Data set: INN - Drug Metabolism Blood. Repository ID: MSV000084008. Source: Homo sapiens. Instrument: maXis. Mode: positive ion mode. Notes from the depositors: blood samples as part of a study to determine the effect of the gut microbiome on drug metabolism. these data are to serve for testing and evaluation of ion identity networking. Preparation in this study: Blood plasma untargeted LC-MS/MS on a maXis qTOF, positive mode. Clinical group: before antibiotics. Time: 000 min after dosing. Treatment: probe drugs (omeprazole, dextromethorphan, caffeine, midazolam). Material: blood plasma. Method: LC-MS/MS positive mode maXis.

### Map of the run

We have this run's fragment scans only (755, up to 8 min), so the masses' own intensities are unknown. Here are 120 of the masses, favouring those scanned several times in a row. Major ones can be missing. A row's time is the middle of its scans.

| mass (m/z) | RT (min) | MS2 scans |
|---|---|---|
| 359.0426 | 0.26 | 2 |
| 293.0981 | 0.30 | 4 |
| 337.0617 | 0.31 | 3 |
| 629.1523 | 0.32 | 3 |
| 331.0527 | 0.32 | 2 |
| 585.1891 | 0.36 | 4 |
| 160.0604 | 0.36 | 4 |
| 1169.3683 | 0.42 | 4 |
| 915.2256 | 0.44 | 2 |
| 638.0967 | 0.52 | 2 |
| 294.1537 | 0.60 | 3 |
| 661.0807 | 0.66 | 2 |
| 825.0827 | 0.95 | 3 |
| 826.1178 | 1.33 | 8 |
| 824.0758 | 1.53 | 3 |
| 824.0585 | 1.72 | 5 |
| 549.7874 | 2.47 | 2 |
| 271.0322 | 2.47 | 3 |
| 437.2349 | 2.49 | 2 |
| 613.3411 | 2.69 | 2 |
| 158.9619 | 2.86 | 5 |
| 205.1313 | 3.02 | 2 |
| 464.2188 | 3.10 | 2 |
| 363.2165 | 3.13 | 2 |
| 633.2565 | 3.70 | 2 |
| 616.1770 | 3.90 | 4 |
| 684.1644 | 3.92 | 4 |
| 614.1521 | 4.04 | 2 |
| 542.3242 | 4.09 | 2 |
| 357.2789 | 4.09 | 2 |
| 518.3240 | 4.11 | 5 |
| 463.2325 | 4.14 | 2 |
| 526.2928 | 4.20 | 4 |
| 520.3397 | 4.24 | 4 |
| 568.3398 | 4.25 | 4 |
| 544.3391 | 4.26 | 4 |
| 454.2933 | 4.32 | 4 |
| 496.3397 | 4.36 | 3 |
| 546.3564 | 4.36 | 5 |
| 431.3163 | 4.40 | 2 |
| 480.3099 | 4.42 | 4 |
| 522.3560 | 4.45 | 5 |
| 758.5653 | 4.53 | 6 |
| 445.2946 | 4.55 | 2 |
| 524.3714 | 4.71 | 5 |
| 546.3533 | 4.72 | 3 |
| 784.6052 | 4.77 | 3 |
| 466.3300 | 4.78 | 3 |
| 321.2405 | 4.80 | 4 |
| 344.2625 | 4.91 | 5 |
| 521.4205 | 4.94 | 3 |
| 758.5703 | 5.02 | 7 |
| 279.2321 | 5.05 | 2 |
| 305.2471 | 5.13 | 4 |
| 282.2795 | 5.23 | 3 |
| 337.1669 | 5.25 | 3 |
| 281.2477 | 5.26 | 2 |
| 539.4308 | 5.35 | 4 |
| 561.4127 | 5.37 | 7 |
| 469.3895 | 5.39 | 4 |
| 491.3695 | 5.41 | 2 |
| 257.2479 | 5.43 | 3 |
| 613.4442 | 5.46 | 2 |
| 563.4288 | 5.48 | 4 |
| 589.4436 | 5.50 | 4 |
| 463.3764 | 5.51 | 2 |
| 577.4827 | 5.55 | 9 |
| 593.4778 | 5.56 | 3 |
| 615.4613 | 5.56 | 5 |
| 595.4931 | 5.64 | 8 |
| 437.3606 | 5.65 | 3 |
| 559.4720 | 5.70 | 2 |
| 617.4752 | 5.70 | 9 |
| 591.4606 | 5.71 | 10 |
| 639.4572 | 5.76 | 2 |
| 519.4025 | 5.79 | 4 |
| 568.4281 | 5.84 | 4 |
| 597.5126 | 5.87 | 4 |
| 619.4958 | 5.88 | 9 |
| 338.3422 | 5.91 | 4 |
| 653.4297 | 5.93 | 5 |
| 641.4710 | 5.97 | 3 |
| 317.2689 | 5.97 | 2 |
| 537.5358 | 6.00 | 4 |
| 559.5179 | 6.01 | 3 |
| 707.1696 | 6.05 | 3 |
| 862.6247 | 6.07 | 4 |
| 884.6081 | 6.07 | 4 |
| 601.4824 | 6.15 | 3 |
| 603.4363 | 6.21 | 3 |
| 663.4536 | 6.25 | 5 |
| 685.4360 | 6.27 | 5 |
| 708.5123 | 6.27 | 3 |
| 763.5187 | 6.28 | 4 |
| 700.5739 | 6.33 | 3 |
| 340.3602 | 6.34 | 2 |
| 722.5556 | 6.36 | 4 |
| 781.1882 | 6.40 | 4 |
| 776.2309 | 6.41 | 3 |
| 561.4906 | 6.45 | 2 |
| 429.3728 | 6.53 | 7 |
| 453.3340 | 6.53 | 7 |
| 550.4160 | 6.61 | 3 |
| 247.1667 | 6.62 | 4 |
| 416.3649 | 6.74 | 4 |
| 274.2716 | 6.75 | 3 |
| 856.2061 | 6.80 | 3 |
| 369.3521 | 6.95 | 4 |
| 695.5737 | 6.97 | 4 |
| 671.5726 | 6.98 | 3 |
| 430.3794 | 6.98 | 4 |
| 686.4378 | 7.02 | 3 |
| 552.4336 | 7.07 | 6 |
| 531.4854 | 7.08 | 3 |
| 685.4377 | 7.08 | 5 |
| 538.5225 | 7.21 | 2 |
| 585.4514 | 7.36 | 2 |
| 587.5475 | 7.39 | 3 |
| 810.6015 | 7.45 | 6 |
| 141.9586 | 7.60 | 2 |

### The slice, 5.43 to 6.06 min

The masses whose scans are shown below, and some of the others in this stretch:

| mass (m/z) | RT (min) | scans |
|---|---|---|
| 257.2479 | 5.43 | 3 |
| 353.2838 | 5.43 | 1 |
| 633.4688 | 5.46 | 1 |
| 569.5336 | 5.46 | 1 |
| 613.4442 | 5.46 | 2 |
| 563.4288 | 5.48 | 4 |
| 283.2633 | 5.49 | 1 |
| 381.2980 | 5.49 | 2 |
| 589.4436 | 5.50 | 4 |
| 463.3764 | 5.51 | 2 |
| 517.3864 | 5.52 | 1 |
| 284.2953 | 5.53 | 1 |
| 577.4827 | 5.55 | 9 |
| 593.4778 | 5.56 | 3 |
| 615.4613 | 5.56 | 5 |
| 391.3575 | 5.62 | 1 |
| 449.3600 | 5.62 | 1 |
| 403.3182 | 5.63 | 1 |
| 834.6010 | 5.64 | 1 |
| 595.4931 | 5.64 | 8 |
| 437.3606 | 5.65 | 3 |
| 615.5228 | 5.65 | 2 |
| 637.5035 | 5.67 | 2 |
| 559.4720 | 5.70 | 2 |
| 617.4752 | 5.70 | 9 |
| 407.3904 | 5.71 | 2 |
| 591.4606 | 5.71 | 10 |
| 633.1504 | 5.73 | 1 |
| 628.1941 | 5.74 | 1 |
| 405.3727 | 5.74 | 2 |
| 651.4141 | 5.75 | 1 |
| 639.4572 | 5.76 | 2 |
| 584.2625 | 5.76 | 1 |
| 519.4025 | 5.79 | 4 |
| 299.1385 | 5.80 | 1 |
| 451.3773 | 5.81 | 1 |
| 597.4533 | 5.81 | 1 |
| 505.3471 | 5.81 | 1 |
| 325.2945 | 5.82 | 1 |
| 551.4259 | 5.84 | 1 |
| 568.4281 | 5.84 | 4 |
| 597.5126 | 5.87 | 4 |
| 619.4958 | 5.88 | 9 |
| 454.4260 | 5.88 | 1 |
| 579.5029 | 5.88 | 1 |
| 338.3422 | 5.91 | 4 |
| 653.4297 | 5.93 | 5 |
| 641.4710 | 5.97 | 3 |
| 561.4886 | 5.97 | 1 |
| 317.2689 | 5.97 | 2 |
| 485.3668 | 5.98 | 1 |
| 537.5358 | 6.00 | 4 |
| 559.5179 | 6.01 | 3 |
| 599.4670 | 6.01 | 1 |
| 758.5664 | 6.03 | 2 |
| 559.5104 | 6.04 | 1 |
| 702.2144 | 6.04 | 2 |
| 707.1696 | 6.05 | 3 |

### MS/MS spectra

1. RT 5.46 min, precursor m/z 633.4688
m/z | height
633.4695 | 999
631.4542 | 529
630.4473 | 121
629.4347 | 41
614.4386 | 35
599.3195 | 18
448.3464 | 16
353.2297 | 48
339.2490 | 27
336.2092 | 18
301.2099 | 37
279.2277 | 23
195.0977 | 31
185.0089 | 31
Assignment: Best ion formula, uncertain: C36H66NaO7+. A better scan would help confirm this.

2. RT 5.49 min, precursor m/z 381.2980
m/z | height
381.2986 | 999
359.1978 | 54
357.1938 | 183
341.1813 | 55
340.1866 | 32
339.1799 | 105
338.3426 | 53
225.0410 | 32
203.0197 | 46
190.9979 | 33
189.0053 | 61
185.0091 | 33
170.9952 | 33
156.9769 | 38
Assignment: Best ion formula, uncertain: C21H42NaO4+. Another ion of the same compound would help confirm this.

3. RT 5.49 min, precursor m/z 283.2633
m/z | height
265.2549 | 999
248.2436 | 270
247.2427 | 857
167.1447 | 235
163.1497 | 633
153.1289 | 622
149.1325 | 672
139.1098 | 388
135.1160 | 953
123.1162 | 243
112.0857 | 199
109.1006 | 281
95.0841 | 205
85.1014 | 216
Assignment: Ion formula C18H35O2+; adduct and structure open.

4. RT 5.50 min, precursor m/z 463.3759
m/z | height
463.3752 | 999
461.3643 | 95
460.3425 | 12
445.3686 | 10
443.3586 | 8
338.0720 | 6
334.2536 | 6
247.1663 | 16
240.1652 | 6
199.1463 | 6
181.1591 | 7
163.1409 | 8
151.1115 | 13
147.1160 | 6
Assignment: Best ion formula, uncertain: C29H51O4+. A better scan would help confirm this.

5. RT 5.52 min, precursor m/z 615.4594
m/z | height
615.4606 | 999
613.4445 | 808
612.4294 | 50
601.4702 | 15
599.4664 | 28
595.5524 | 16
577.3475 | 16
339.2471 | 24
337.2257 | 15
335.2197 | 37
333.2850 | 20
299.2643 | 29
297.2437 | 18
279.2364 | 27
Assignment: Best ion formula, uncertain: C36H64NaO6+. A better scan would help confirm this.

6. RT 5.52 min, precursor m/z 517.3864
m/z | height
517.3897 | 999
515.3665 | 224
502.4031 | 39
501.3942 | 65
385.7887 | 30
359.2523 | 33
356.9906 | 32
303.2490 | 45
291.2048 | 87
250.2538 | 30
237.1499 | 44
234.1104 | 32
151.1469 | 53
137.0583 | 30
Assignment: No annotation.

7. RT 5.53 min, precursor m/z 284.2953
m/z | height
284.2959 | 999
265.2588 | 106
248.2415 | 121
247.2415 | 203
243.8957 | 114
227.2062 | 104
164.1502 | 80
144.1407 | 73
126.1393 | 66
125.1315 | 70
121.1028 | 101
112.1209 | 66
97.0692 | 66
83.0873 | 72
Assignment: Best ion formula, uncertain: C18H38NO+.

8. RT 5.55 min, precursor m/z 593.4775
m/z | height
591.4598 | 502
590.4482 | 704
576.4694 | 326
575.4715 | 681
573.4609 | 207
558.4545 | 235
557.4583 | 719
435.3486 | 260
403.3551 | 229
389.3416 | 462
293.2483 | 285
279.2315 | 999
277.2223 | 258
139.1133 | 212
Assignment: Best ion formula, uncertain: C36H65O6+. A better scan would help confirm this.

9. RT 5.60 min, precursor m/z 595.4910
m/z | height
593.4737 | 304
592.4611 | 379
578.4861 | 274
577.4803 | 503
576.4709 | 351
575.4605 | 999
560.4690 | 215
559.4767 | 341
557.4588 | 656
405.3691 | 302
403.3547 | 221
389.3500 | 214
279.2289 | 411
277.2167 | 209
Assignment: Best ion formula, uncertain: C36H67O6+. A better scan would help confirm this.

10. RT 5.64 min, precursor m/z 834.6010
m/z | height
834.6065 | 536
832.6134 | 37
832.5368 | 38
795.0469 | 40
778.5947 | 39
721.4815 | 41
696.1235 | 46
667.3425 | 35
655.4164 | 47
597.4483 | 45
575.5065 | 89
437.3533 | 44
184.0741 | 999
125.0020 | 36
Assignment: Lipid: PC 40:6 (C48H84NO8P, [M+H]+).
Annotated peaks:
- m/z 721.4815 C41H70O8P+
- m/z 834.6065 precursor

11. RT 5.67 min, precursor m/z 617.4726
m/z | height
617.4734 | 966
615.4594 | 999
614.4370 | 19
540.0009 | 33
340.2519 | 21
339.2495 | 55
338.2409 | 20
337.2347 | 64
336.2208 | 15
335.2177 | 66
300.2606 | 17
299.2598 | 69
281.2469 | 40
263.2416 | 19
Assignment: Likely formula C36H66O6 ([M+Na]+, ion C36H66NaO6+).

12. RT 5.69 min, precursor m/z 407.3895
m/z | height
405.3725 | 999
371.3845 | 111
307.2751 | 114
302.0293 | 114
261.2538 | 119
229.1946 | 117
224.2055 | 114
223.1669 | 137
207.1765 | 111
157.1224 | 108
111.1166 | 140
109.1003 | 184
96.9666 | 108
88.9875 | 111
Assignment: Formula candidates: C27H51O2+, score 0.28. By mass alone: 157.1224 C9H17O2+, 111.1166 C8H15+, 109.1003 C8H13+.

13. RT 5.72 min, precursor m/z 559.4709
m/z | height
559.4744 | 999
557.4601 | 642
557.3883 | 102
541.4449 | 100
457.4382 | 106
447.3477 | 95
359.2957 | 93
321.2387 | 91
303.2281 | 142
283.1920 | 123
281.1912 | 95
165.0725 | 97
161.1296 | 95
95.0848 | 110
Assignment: Best ion formula, uncertain: C36H63O4+. A better scan would help confirm this.

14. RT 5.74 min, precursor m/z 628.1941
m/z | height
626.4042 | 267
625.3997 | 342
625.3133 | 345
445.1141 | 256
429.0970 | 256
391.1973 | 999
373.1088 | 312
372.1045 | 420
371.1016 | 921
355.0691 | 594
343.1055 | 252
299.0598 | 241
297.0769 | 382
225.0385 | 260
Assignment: Likely siloxane background ion. A better scan would help confirm this.

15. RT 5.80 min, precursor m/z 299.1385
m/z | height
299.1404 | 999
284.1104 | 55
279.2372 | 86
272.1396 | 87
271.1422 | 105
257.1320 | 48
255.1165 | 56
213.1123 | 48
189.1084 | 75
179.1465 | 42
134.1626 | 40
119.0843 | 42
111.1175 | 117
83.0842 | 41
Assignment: Neutral losses: CO to 271.1422.

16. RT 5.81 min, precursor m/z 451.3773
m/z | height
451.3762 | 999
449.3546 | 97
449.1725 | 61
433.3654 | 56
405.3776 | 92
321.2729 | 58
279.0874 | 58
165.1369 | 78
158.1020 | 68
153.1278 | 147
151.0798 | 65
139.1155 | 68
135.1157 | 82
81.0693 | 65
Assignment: Best ion formula, uncertain: C28H51O4+.

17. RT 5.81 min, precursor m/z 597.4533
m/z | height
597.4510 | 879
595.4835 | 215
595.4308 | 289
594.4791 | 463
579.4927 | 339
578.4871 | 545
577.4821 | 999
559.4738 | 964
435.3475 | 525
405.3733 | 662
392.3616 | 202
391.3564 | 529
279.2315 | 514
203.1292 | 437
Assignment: Not annotated.

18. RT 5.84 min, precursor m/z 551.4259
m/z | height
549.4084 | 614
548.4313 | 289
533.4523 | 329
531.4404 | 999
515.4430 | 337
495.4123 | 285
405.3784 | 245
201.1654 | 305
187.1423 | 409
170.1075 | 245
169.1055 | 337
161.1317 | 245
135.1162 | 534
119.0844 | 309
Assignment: Best ion formula, uncertain: C40H55O+.

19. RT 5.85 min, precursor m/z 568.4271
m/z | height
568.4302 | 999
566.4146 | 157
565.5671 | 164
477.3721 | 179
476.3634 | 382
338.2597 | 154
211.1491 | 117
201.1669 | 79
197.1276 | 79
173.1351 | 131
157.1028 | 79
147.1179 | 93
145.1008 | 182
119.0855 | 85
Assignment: By mass alone: 145.1008 C11H13+, 119.0855 C9H11+.

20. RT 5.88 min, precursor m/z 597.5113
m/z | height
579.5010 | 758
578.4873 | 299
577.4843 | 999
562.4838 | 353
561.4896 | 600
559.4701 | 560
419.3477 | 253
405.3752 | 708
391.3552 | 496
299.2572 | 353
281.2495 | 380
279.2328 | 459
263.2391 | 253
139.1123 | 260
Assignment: Best ion formula, uncertain: C36H69O6+. A better scan would help confirm this.

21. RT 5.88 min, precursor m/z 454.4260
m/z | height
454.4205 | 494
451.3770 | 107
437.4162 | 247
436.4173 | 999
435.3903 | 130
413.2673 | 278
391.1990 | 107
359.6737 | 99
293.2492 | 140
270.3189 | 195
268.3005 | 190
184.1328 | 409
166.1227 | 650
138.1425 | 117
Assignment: Best ion formula, uncertain: C28H56NO3+.

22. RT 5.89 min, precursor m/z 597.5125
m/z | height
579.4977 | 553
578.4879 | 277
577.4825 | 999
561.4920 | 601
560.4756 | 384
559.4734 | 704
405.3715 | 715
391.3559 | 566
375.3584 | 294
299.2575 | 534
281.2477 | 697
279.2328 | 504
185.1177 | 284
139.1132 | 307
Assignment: Best ion formula, uncertain: C36H69O6+. A better scan would help confirm this.

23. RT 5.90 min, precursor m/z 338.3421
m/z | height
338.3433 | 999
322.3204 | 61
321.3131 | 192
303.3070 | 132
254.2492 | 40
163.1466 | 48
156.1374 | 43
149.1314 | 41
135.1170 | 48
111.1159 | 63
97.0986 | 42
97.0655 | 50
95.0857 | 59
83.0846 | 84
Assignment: Likely formula C22H43NO ([M+H]+, ion C22H44NO+). A better scan would help confirm this.
Annotated peaks:
- m/z 83.0846 C6H11+
- m/z 95.0857 C7H11+
- m/z 97.0655 C6H9O+
- m/z 111.1159 C8H15+
- m/z 135.1170 C10H15+
- m/z 149.1314 C11H17+
- m/z 156.1374 C9H18NO+
- m/z 321.3131 C22H41O+
- m/z 338.3433 precursor

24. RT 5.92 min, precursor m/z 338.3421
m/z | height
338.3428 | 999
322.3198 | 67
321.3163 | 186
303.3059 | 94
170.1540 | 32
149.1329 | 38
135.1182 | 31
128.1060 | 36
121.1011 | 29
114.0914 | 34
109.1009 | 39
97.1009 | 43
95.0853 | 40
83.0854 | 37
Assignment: Likely formula C22H43NO ([M+H]+, ion C22H44NO+). Likely class: Fatty Acyls.
Annotated peaks:
- m/z 83.0854 C6H11+
- m/z 95.0853 C7H11+
- m/z 97.1009 C7H13+
- m/z 109.1009 C8H13+
- m/z 114.0914 C6H12NO+
- m/z 121.1011 C9H13+
- m/z 128.1060 C7H14NO+
- m/z 149.1329 C11H17+
- m/z 170.1540 C10H20NO+
- m/z 321.3163 C22H41O+
- m/z 338.3428 precursor

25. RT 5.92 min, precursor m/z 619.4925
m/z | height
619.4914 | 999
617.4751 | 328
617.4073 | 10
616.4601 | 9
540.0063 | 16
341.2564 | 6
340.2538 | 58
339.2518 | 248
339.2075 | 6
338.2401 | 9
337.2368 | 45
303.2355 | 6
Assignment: Best ion formula, uncertain: C36H68NaO6+. Another ion of the same compound would help confirm this.

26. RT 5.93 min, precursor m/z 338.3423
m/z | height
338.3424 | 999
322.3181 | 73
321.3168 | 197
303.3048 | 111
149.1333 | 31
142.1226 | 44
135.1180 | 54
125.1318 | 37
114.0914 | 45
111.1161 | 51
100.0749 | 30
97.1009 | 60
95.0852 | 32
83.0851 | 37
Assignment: A weak lead: FA 22:1 amide, C22H43NO, [M+H]+.
Annotated peaks:
- m/z 83.0851 C6H11+
- m/z 95.0852 C7H11+
- m/z 97.1009 C7H13+
- m/z 100.0749 C5H10NO+
- m/z 111.1161 C8H15+
- m/z 114.0914 C6H12NO+
- m/z 125.1318 C9H17+
- m/z 142.1226 C8H16NO+
- m/z 149.1333 C11H17+
- m/z 303.3048 C22H39+
- m/z 338.3424 precursor

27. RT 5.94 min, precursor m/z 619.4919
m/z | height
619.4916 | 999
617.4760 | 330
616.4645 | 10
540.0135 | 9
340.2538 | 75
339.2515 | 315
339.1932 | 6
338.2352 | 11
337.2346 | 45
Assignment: Best ion formula, uncertain: C36H68NaO6+. Another ion of the same compound would help confirm this.

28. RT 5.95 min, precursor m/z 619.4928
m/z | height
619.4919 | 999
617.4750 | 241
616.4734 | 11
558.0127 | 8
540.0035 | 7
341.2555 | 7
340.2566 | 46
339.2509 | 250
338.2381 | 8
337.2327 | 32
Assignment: Best ion formula, uncertain: C36H68NaO6+. Another ion of the same compound would help confirm this.

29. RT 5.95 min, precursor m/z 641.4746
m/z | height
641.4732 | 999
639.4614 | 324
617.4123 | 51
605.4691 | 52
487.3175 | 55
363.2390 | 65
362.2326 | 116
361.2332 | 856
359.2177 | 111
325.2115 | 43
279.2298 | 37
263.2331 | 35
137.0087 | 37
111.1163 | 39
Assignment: Best ion formula, uncertain: C40H65O6+. A better scan would help confirm this.

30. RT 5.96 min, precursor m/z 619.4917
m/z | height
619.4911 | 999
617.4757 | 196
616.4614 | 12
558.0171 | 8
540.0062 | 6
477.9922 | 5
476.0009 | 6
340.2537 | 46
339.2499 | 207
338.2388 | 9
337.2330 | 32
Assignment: Best ion formula, uncertain: C36H68NaO6+. Another ion of the same compound would help confirm this.

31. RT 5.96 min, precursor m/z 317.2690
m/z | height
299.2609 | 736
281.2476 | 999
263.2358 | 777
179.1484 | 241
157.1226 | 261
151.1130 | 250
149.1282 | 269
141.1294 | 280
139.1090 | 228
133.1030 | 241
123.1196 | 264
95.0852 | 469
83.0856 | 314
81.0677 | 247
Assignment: Ion formula C18H37O4+; adduct and structure open. A better scan would help confirm this.

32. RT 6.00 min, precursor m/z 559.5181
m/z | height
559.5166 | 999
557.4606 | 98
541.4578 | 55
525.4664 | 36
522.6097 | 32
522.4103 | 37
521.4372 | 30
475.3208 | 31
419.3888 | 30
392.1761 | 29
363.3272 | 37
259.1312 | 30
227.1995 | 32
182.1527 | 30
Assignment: Best ion formula, uncertain: C34H68N2NaO2+. Another ion of the same compound would help confirm this.

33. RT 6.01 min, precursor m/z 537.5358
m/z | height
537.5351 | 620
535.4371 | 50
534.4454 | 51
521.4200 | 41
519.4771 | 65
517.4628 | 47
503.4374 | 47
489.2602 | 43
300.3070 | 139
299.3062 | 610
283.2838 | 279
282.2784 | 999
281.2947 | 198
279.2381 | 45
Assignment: Tentatively N-[2-(hexadecanoylamino)ethyl]hexadecanamide, CCCCCCCCCCCCCCCC(=O)NCCNC(=O)CCCCCCCCCCCCCCC or a related isomer (C34H68N2O2, [M+H]+). Likely class: Fatty Acyls. A better scan would help confirm this.
Annotated peaks:
- m/z 281.2947 C18H37N2+
- m/z 282.2784 C18H36NO+
- m/z 299.3062 C18H39N2O+
- m/z 537.5351 precursor

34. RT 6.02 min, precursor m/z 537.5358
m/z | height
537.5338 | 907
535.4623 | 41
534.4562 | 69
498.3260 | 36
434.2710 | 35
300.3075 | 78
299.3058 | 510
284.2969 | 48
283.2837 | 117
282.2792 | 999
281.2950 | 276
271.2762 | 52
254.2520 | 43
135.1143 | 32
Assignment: Tentatively N-[2-(hexadecanoylamino)ethyl]hexadecanamide, CCCCCCCCCCCCCCCC(=O)NCCNC(=O)CCCCCCCCCCCCCCC or a related isomer (C34H68N2O2, [M+H]+). Likely class: Fatty Acyls. A better scan would help confirm this.
Annotated peaks:
- m/z 281.2950 C18H37N2+
- m/z 282.2792 C18H36NO+
- m/z 299.3058 C18H39N2O+
- m/z 537.5338 precursor

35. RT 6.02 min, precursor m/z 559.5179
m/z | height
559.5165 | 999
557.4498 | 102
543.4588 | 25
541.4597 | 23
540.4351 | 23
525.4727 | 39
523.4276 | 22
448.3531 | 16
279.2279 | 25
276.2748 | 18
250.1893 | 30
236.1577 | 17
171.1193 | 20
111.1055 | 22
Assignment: Elutes with scan 33, and together they fit one molecule, C34H68N2O2, as [M+H]+ there and [M+Na]+ here. So this ion is probably C34H68N2NaO2+.

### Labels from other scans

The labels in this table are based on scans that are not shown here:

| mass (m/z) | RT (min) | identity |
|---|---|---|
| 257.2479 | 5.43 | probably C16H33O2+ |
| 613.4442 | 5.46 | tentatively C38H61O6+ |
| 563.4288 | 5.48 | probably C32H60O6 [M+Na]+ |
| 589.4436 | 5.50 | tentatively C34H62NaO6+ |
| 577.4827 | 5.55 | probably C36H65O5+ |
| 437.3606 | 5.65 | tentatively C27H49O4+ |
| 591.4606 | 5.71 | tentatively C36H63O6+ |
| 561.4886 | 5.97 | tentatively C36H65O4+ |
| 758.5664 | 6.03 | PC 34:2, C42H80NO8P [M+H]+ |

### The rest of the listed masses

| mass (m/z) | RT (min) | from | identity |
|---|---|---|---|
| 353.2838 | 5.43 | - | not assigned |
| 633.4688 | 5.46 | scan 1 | tentatively C36H66NaO7+ |
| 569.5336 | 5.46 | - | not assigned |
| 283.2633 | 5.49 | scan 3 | probably C18H35O2+ |
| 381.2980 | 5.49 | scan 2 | tentatively C21H42NaO4+ |
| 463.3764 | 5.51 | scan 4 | tentatively C29H51O4+ |
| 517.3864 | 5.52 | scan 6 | not assigned |
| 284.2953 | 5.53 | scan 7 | tentatively C18H38NO+ |
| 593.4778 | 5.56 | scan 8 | tentatively C36H65O6+ |
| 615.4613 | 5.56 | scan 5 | tentatively C36H64NaO6+ |
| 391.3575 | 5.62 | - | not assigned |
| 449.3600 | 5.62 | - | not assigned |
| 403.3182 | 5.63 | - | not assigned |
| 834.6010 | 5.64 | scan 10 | PC 40:6, C48H84NO8P [M+H]+ |
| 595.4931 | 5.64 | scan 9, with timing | probably [M+H]+ of the molecule that gives 617.4752 (C36H66O6) |
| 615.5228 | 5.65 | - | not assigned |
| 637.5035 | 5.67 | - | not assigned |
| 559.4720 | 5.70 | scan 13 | tentatively C36H63O4+ |
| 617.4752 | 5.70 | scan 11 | probably C36H66O6 [M+Na]+ |
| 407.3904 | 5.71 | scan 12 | not assigned |
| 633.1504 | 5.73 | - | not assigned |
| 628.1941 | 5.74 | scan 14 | probably a siloxane background ion |
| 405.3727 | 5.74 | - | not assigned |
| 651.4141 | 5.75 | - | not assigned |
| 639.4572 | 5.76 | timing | probably [M+2Na-H]+ of the molecule that gives 617.4752 (C36H66O6) |
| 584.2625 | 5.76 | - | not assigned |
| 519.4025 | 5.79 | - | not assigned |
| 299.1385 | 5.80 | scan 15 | not assigned |
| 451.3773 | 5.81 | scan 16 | tentatively C28H51O4+ |
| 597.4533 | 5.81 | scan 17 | not assigned |
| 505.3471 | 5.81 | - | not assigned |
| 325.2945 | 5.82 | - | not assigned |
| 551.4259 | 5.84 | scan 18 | tentatively C40H55O+ |
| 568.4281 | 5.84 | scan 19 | not assigned |
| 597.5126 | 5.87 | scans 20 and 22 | tentatively C36H69O6+ |
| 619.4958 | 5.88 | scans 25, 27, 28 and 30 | tentatively C36H68NaO6+ |
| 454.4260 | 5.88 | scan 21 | tentatively C28H56NO3+ |
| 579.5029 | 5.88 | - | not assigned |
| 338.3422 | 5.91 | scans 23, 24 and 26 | tentatively FA 22:1 amide, C22H43NO [M+H]+, usually a lab contaminant |
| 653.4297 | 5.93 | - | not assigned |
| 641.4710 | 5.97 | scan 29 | tentatively C40H65O6+ |
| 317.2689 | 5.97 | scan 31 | probably C18H37O4+ |
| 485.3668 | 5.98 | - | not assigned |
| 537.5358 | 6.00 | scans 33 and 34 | tentatively N-[2-(hexadecanoylamino)ethyl]hexadecanamide or an isomer, C34H68N2O2 [M+H]+, usually a lab contaminant |
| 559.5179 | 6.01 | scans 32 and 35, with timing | probably [M+Na]+ of the molecule that gives 537.5358 (tentatively N-[2-(hexadecanoylamino)ethyl]hexadecanamide or an isomer), usually a lab contaminant |
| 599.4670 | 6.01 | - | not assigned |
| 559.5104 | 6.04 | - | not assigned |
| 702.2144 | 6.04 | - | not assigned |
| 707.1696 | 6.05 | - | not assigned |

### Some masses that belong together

- At 5.70 min, 3 masses probably come from one molecule, C36H66O6: 617.4752 [M+Na]+, 595.4931 [M+H]+ and 639.4572 [M+2Na-H]+.
- At 6.00 min, 2 masses probably come from one molecule, tentatively N-[2-(hexadecanoylamino)ethyl]hexadecanamide or an isomer (C34H68N2O2), usually a lab contaminant: 537.5358 [M+H]+ and 559.5179 [M+Na]+.